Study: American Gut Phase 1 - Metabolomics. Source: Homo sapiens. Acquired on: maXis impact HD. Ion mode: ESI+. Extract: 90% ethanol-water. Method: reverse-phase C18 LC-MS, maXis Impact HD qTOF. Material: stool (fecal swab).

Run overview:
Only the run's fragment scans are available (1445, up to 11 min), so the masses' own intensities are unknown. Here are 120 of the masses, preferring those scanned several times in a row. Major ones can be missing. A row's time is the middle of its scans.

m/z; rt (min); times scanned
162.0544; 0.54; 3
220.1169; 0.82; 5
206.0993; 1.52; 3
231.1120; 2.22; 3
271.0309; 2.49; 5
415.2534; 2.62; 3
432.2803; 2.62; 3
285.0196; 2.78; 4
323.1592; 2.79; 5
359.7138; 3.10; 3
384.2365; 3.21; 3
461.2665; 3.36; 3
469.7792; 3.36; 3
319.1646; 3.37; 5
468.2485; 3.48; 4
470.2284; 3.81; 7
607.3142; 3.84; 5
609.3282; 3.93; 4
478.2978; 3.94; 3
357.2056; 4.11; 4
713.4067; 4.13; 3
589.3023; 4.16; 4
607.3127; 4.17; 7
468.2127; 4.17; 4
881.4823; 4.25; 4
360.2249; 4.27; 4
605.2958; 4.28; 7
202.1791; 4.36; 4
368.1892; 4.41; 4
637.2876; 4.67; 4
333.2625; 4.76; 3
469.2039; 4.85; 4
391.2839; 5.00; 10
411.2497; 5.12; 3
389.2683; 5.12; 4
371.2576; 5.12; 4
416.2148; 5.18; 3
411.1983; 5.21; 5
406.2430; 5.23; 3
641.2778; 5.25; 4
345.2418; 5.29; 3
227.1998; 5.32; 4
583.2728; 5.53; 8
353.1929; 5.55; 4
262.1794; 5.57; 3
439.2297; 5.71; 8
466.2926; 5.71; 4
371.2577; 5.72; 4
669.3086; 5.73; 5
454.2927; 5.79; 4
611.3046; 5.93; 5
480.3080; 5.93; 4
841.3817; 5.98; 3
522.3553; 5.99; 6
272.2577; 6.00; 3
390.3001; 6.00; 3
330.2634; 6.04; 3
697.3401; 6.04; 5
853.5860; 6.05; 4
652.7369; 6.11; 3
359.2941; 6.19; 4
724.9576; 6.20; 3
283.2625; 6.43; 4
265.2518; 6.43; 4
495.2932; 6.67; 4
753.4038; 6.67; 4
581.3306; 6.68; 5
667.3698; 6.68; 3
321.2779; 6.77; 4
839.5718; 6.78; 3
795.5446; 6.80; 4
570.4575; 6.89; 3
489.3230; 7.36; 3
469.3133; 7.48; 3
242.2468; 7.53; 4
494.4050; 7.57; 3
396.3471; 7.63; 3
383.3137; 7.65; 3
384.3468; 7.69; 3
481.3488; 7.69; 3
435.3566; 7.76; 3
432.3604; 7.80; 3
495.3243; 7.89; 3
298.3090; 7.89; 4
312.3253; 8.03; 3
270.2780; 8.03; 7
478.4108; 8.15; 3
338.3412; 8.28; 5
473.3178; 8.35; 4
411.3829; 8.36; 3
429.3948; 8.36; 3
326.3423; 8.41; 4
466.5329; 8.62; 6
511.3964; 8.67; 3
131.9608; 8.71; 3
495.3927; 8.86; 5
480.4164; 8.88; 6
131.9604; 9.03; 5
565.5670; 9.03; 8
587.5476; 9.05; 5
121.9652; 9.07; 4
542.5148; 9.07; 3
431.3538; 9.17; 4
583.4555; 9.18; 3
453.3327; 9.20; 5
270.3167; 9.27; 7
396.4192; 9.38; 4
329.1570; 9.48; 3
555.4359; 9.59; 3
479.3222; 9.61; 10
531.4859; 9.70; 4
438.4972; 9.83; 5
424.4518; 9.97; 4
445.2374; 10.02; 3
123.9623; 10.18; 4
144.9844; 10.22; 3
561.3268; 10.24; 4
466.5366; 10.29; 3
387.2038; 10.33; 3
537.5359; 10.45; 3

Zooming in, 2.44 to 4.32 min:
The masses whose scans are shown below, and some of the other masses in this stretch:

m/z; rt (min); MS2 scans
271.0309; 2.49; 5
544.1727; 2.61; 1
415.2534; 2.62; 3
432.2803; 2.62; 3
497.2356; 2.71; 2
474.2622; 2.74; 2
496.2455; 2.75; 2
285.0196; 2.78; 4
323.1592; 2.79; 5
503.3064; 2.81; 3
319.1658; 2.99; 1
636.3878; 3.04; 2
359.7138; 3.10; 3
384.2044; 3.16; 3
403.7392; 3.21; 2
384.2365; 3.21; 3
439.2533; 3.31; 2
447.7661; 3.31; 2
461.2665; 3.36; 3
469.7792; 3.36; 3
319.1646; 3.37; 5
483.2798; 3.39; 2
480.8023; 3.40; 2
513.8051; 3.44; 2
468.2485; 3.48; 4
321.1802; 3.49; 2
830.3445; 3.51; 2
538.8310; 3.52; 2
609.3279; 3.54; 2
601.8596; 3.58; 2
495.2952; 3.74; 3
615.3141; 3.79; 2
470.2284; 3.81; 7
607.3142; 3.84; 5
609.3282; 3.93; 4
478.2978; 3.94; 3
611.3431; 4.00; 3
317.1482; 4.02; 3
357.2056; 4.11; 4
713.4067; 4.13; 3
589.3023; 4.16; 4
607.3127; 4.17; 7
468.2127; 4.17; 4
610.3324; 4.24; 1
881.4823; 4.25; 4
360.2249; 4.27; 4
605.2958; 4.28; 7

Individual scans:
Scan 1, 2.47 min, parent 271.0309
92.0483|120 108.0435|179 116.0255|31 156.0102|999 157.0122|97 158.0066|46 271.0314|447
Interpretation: Level 2: sulfamethizole | C9H10N4O2S2 | [M+H]+ | Cc1nnc(NS(=O)(=O)c2ccc(N)cc2)s1 No standard was run, so an isomer is possible. Belongs to Benzenoids > Benzene and substituted derivatives.
Annotated peaks:
- 92.0483 C6H6N+ from *c1ccc(N)cc1
- 108.0435 C6H6NO+
- 156.0102 C6H6NO2S+ from *S(=O)(=O)c1ccc(N)cc1
- 271.0314 C9H11N4O2S2+ precursor

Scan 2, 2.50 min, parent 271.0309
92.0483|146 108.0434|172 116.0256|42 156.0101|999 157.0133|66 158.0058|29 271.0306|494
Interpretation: [M+H]+, C9H10N4O2S2, Cc1nnc(NS(=O)(=O)c2ccc(N)cc2)s1, sulfamethizole [level 2]. Class: Benzenoids > Benzene and substituted derivatives.
Annotated peaks:
- 92.0483 C6H6N+ from *c1ccc(N)cc1
- 108.0434 C6H6NO+
- 156.0101 C6H6NO2S+ from *S(=O)(=O)c1ccc(N)cc1
- 271.0306 C9H11N4O2S2+ precursor

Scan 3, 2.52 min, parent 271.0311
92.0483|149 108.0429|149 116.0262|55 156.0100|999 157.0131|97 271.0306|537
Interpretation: C9H10N4O2S2, seen as [M+H]+. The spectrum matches sulfamethizole, Cc1nnc(NS(=O)(=O)c2ccc(N)cc2)s1 (MSI level 2). No standard was run, so an isomer is possible. (Benzenoids / Benzene and substituted derivatives).
Annotated peaks:
- 92.0483 C6H6N+ from *c1ccc(N)cc1
- 108.0429 C6H6NO+
- 116.0262 C3H6N3S+
- 156.0100 C6H6NO2S+ from *S(=O)(=O)c1ccc(N)cc1
- 271.0306 C9H11N4O2S2+ precursor

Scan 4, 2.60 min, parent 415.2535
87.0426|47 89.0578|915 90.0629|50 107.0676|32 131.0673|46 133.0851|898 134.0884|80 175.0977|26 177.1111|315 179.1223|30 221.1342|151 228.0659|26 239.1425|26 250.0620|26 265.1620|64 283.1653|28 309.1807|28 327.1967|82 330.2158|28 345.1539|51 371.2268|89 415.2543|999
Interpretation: [M+H]+ of Nonaethylene glycol (C18H38O10); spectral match. OCCOCCOCCOCCOCCOCCOCCOCCOCCO. (Organic oxygen compounds > Organooxygen compounds).
Annotated peaks:
- 87.0426 C4H7O2+
- 133.0851 C6H13O3+ from *CCOCCOCCO
- 177.1111 C8H17O4+ from *CCOCCOCCOCCO
- 265.1620 C12H25O6+ from *CCOCCOCCOCCOCCOCCO
- 327.1967 C14H31O8+ from *OCCOCCOCCOCCOCCOCCOCCO
- 371.2268 C16H35O9+
- 415.2543 C18H39O10+ precursor

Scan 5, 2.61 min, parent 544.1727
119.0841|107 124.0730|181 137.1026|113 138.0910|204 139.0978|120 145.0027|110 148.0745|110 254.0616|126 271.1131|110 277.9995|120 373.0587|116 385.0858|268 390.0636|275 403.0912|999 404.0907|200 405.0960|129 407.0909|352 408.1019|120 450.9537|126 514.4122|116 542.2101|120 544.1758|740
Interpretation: Small ions: 138.0910 C8H12NO+, 119.0841 C9H11+.

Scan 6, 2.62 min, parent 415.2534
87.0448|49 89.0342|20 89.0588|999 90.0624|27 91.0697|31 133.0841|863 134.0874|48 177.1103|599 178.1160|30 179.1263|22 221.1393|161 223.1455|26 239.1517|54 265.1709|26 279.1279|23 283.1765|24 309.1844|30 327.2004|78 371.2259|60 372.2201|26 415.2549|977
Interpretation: Putatively Nonaethylene glycol (C18H38O10, [M+H]+): OCCOCCOCCOCCOCCOCCOCCOCCOCCO. Class: Organic oxygen compounds > Organooxygen compounds.
Annotated peaks:
- 89.0588 C4H9O2+ from *CCOCCO
- 133.0841 C6H13O3+ from *CCOCCOCCO
- 177.1103 C8H17O4+ from *CCOCCOCCOCCO
- 327.2004 C14H31O8+ from *OCCOCCOCCOCCOCCOCCOCCO
- 371.2259 C16H35O9+
- 415.2549 C18H39O10+ precursor

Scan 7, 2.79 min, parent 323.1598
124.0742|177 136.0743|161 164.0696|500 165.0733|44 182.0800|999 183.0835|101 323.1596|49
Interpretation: Ion formula probably C16H23N2O5+.
Annotated peaks:
- 124.0742 C7H10NO+
- 136.0743 C8H10NO+
- 164.0696 C9H10NO2+
- 182.0800 C9H12NO3+
- 323.1596 C16H23N2O5+ precursor

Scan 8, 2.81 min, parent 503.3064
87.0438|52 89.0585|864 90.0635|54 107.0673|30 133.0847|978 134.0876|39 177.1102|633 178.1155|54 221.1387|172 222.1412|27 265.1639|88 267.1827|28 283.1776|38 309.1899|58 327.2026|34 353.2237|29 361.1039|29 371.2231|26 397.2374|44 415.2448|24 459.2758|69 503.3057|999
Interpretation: Formula C22H46O12, ion [M+H]+. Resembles undecaethylene glycol (C(COCCOCCO)OCCOCCOCCOCCOCCOCCOCCOCCO) but not peak for peak; possibly an isomer. Class: Organooxygen compounds.
Annotated peaks:
- 87.0438 C4H7O2+
- 89.0585 C4H9O2+
- 133.0847 C6H13O3+
- 177.1102 C8H17O4+
- 265.1639 C12H25O6+
- 503.3057 C22H47O12+ precursor

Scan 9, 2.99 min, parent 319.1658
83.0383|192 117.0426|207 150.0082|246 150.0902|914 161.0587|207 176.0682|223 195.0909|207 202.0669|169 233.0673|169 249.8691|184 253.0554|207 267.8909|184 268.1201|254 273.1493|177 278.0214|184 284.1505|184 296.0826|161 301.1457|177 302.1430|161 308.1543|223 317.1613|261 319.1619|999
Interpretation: Ion formula probably C17H23N2O4+. A better scan would help confirm this.

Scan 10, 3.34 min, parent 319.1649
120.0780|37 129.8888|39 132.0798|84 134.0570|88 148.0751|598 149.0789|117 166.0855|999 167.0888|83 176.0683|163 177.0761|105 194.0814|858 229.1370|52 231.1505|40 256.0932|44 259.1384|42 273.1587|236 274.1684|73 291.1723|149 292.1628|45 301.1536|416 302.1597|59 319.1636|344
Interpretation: C17H23N2O4+; most likely C17H22N2O4 as [M+H]+. No structure assigned.
Annotated peaks:
- 132.0798 C9H10N+
- 148.0751 C9H10NO+
- 166.0855 C9H12NO2+
- 176.0683 C10H10NO2+
- 177.0761 C10H11NO2+•
- 256.0932 C15H14NO3+
- 273.1587 C16H21N2O2+
- 301.1536 C17H21N2O3+
- 319.1636 C17H23N2O4+ precursor

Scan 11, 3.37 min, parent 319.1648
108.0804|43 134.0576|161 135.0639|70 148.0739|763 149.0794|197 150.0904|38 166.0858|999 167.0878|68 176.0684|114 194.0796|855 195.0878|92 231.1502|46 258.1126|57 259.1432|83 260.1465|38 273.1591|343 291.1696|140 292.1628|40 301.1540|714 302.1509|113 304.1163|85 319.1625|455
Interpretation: C17H23N2O4+; most likely C17H22N2O4 as [M+H]+. No structure assigned.
Annotated peaks:
- 108.0804 C7H10N+
- 148.0739 C9H10NO+
- 166.0858 C9H12NO2+
- 176.0684 C10H10NO2+
- 194.0796 C10H12NO3+
- 259.1432 C15H19N2O2+
- 273.1591 C16H21N2O2+
- 291.1696 C16H23N2O3+
- 301.1540 C17H21N2O3+
- 319.1625 C17H23N2O4+ precursor

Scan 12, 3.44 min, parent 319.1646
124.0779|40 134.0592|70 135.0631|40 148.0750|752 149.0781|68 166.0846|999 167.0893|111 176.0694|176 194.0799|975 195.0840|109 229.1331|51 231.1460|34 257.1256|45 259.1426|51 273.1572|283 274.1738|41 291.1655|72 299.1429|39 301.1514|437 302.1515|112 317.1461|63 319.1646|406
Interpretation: C17H23N2O4+; most likely C17H22N2O4 as [M+H]+. No structure assigned.
Annotated peaks:
- 134.0592 C8H8NO+
- 135.0631 C5H11O4+
- 148.0750 C9H10NO+
- 166.0846 C9H12NO2+
- 176.0694 C10H10NO2+
- 194.0799 C10H12NO3+
- 229.1331 C14H17N2O+
- 257.1256 C15H17N2O2+
- 259.1426 C15H19N2O2+
- 273.1572 C16H21N2O2+
- 301.1514 C17H21N2O3+
- 319.1646 C17H23N2O4+ precursor

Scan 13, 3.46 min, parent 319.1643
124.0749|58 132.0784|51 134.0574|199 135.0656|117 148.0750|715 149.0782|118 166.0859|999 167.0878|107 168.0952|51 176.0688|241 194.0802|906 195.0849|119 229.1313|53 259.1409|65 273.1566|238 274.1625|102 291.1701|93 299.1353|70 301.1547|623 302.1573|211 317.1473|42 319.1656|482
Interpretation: C17H23N2O4+; most likely C17H22N2O4 as [M+H]+. No structure assigned.
Annotated peaks:
- 124.0749 C7H10NO+
- 148.0750 C9H10NO+
- 166.0859 C9H12NO2+
- 176.0688 C10H10NO2+
- 194.0802 C10H12NO3+
- 229.1313 C14H17N2O+
- 259.1409 C15H19N2O2+
- 273.1566 C16H21N2O2+
- 319.1656 C17H23N2O4+ precursor

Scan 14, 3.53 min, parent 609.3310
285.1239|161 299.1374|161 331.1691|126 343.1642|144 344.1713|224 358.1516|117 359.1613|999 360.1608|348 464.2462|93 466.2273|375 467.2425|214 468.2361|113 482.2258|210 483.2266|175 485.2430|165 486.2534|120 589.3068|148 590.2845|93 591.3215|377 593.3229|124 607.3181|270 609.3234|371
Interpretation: C33H45N4O7+; most likely C33H44N4O7 as [M+H]+. No structure assigned. Class: Tetrapyrroles and derivatives. A better scan would help confirm this.
Annotated peaks:
- 299.1374 C17H19N2O3+
- 331.1691 C14H25N3O6+•
- 343.1642 C19H23N2O4+
- 344.1713 C22H22N3O+
- 358.1516 C22H20N3O2+
- 359.1613 C24H23O3+
- 360.1608 C14H24N4O7+•
- 466.2273 C26H32N3O5+
- 467.2425 C31H33NO3+•
- 468.2361 C27H34NO6+
- 483.2266 C30H31N2O4+
- 486.2534 C26H36N3O6+

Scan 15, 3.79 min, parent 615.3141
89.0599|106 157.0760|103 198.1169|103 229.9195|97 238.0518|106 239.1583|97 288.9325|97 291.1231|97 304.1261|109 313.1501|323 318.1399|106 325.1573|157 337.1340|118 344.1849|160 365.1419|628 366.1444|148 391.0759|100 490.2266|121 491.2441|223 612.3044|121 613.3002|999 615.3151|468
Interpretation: C33H44N4NaO6+; most likely C33H44N4O6 as [M+Na]+. No structure assigned. Class: Tetrapyrroles and derivatives. This ion alone may not settle the call.
Annotated peaks:
- 239.1583 C9H23N2O5+
- 313.1501 C16H22N2NaO3+
- 318.1399 C14H21N3NaO4+
- 325.1573 C24H21O+
- 337.1340 C14H22N2NaO6+
- 490.2266 C26H33N3NaO5+
- 615.3151 C33H44N4NaO6+ precursor

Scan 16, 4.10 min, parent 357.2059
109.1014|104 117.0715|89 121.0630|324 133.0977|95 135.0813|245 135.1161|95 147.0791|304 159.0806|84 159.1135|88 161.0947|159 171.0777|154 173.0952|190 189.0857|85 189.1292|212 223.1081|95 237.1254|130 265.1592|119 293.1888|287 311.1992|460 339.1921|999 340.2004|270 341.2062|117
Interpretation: The ion is C22H29O4+. Class: Steroids and steroid derivatives.
Annotated peaks:
- 121.0630 C8H9O+
- 135.1161 C10H15+
- 147.0791 C10H11O+
- 161.0947 C11H13O+
- 173.0952 C12H13O+
- 237.1254 C17H17O+
- 293.1888 C21H25O+
- 311.1992 C21H27O2+
- 339.1921 C22H27O3+
- 340.2004 C22H28O3+•

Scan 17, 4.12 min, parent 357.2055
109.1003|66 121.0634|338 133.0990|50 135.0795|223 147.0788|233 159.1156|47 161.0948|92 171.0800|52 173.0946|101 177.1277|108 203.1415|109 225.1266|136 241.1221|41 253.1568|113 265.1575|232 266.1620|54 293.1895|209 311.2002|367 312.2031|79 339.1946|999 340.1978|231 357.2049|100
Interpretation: C22H29O4+; most likely C22H28O4 as [M+H]+. No structure assigned. Class: Steroids and steroid derivatives.
Possible structures for C22H28O4 [M+H]+ (probability):
- CC(C(=O)O)C1CCC2C3CCC4=CC(=O)C=CC4(C)C3C(=O)CC12C, p=0.08
- CC1CC2C3CCC4=CC(=O)C=CC4(C)C3CCC2(C)C1C(=O)C(=O)O, p=0.05
- CC(C(=O)O)C1CCC2C3CCC4=CC(=O)C=CC4(C)C3CC(=O)C12C (in silico), p=0.05
- CC1CC2C3CCC4=CC(=O)C=CC4(C)C34OC4CC2(C)C1C(=O)CO, p=0.04
- something else, p=0.78
Annotated peaks:
- 109.1003 C8H13+
- 121.0634 C8H9O+
- 135.0795 C9H11O+
- 147.0788 C10H11O+
- 159.1156 C12H15+
- 161.0948 C11H13O+
- 171.0800 C12H11O+
- 173.0946 C12H13O+
- 203.1415 C14H19O+
- 225.1266 C16H17O+
- 253.1568 C18H21O+
- 265.1575 C19H21O+
- 339.1946 C22H27O3+
- 357.2049 C22H29O4+ precursor

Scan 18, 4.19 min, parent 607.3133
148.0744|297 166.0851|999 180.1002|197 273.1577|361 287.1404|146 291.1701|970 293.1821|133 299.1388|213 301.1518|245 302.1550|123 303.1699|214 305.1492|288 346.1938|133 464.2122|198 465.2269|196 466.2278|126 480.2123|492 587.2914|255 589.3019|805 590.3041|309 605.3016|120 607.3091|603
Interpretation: C33H43N4O7+; most likely C33H42N4O7 as [M+H]+. No structure assigned. Class: Tetrapyrroles and derivatives.
Annotated peaks:
- 148.0744 C9H10NO+
- 166.0851 C9H12NO2+
- 180.1002 C10H14NO2+
- 273.1577 C16H21N2O2+
- 287.1404 C21H19O+
- 291.1701 C19H21N3+•
- 293.1821 C16H25N2O3+
- 301.1518 C17H21N2O3+
- 302.1550 C12H22N4O5+•
- 303.1699 C20H21N3+•
- 305.1492 C19H19N3O+•
- 346.1938 C15H28N3O6+
- 464.2122 C26H30N3O5+
- 465.2269 C31H31NO3+•
- 466.2278 C26H32N3O5+
- 480.2123 C31H30NO4+

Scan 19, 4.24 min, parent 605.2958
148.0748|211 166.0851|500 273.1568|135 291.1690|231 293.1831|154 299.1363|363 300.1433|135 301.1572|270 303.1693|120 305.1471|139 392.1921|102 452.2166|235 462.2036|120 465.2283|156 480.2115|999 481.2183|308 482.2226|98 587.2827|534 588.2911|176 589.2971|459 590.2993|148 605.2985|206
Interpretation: C33H41N4O7+; most likely C33H40N4O7 as [M+H]+. No structure assigned. Class: Tetrapyrroles and derivatives.
Annotated peaks:
- 148.0748 C9H10NO+
- 166.0851 C9H12NO2+
- 273.1568 C16H21N2O2+
- 291.1690 C16H23N2O3+
- 293.1831 C16H25N2O3+
- 299.1363 C17H19N2O3+
- 300.1433 C14H22NO6+
- 301.1572 C22H21O+
- 303.1693 C17H23N2O3+
- 305.1471 C16H21N2O4+
- 392.1921 C23H26N3O3+
- 462.2036 C31H28NO3+
- 465.2283 C22H33N4O7+
- 481.2183 C28H33O7+
- 587.2827 C33H39N4O6+
- 588.2911 C33H40N4O6+•
- 605.2985 C33H41N4O7+ precursor

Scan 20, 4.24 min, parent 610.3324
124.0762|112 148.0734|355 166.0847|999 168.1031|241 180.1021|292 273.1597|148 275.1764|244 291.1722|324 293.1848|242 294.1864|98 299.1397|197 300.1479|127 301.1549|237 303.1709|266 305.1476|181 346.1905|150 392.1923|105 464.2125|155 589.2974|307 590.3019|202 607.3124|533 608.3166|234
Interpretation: C33H45N4O7+; most likely C33H44N4O7 as [M+H]+. No structure assigned. The selected precursor is its M+1 isotope peak.

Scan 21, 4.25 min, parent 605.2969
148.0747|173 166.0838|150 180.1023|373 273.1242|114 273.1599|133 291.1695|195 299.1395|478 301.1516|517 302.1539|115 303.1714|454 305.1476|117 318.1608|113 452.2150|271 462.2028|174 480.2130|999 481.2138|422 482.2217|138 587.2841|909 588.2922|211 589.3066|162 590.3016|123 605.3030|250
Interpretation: C33H41N4O7+; most likely C33H40N4O7 as [M+H]+. No structure assigned. Class: Tetrapyrroles and derivatives.
Annotated peaks:
- 148.0747 C9H10NO+
- 166.0838 C7H10N4O+•
- 273.1242 C20H17O+
- 273.1599 C21H21+
- 291.1695 C16H23N2O3+
- 299.1395 C22H19O+
- 301.1516 C17H21N2O3+
- 303.1714 C22H23O+
- 305.1476 C16H21N2O4+
- 318.1608 C22H22O2+•
- 452.2150 C25H30N3O5+
- 462.2028 C31H28NO3+
- 480.2130 C31H30NO4+
- 482.2217 C26H32N3O6+
- 587.2841 C33H39N4O6+
- 588.2922 C33H40N4O6+•

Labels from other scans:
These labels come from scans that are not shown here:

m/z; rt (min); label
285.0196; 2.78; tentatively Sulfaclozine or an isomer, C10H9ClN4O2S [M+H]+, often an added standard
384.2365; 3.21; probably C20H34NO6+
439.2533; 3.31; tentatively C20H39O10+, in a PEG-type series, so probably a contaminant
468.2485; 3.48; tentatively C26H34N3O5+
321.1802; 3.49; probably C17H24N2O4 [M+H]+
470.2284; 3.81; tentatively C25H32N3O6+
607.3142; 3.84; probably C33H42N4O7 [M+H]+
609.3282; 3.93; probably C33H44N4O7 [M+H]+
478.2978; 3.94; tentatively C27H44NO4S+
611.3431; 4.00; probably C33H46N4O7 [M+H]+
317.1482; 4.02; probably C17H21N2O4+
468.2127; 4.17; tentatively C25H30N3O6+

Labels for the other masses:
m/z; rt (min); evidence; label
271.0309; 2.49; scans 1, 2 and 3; putatively sulfamethizole, C9H10N4O2S2 [M+H]+, often an added standard
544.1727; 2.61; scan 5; not assigned
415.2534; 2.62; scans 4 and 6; putatively Nonaethylene glycol, C18H38O10 [M+H]+, usually a lab contaminant
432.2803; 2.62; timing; probably [M+NH4]+ of the molecule that gives 415.2534 (putatively Nonaethylene glycol), usually a lab contaminant
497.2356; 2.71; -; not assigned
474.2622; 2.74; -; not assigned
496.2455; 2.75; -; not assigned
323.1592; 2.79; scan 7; tentatively C16H23N2O5+
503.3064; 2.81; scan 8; tentatively undecaethylene glycol or an isomer, C22H46O12 [M+H]+, usually a lab contaminant
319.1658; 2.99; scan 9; tentatively C17H23N2O4+
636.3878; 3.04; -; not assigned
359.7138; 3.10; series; probably a PEG-type polymer or detergent, in a series with steps of C2H4O
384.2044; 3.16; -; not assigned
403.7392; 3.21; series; probably a PEG-type polymer or detergent, in a series with steps of C2H4O
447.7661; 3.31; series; probably a PEG-type polymer or detergent, in a series with steps of C2H4O
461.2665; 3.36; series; probably a PEG-type polymer or detergent, in a series with steps of C2H4O
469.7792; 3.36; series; probably a PEG-type polymer or detergent, in a series with steps of C2H4O
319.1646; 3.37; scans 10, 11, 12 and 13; probably C17H22N2O4 [M+H]+
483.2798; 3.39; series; probably a PEG-type polymer or detergent, in a series with steps of C2H4O
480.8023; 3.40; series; probably a PEG-type polymer or detergent, in a series with steps of C2H4O
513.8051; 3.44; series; probably a PEG-type polymer or detergent, in a series with steps of C2H4O
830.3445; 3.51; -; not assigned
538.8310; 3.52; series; probably a PEG-type polymer or detergent, in a series with steps of C2H4O
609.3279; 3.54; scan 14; probably C33H44N4O7 [M+H]+
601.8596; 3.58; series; probably a PEG-type polymer or detergent, in a series with steps of C2H4O
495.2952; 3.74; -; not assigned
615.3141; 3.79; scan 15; probably C33H44N4O6 [M+Na]+
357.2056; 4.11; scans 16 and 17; probably C22H28O4 [M+H]+
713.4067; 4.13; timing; probably [2M+H]+ of the molecule that gives 357.2056 (C22H28O4)
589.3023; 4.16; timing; probably [M+H-H2O]+ of the molecule that gives 607.3127 (C33H42N4O7)
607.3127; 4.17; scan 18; probably C33H42N4O7 [M+H]+
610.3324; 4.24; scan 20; perhaps an isotope peak of C33H45N4O7+
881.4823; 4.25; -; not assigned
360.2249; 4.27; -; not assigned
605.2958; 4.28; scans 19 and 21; probably C33H40N4O7 [M+H]+

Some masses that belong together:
- At 2.62 min, 2 masses probably come from one molecule, putatively Nonaethylene glycol (C18H38O10), usually a lab contaminant: 415.2534 [M+H]+ and 432.2803 [M+NH4]+.
- At 4.11 min, 2 masses probably come from one molecule, C22H28O4: 357.2056 [M+H]+ and 713.4067 [2M+H]+.
- At 4.17 min, 2 masses probably come from one molecule, C33H42N4O7: 607.3127 [M+H]+ and 589.3023 [M+H-H2O]+.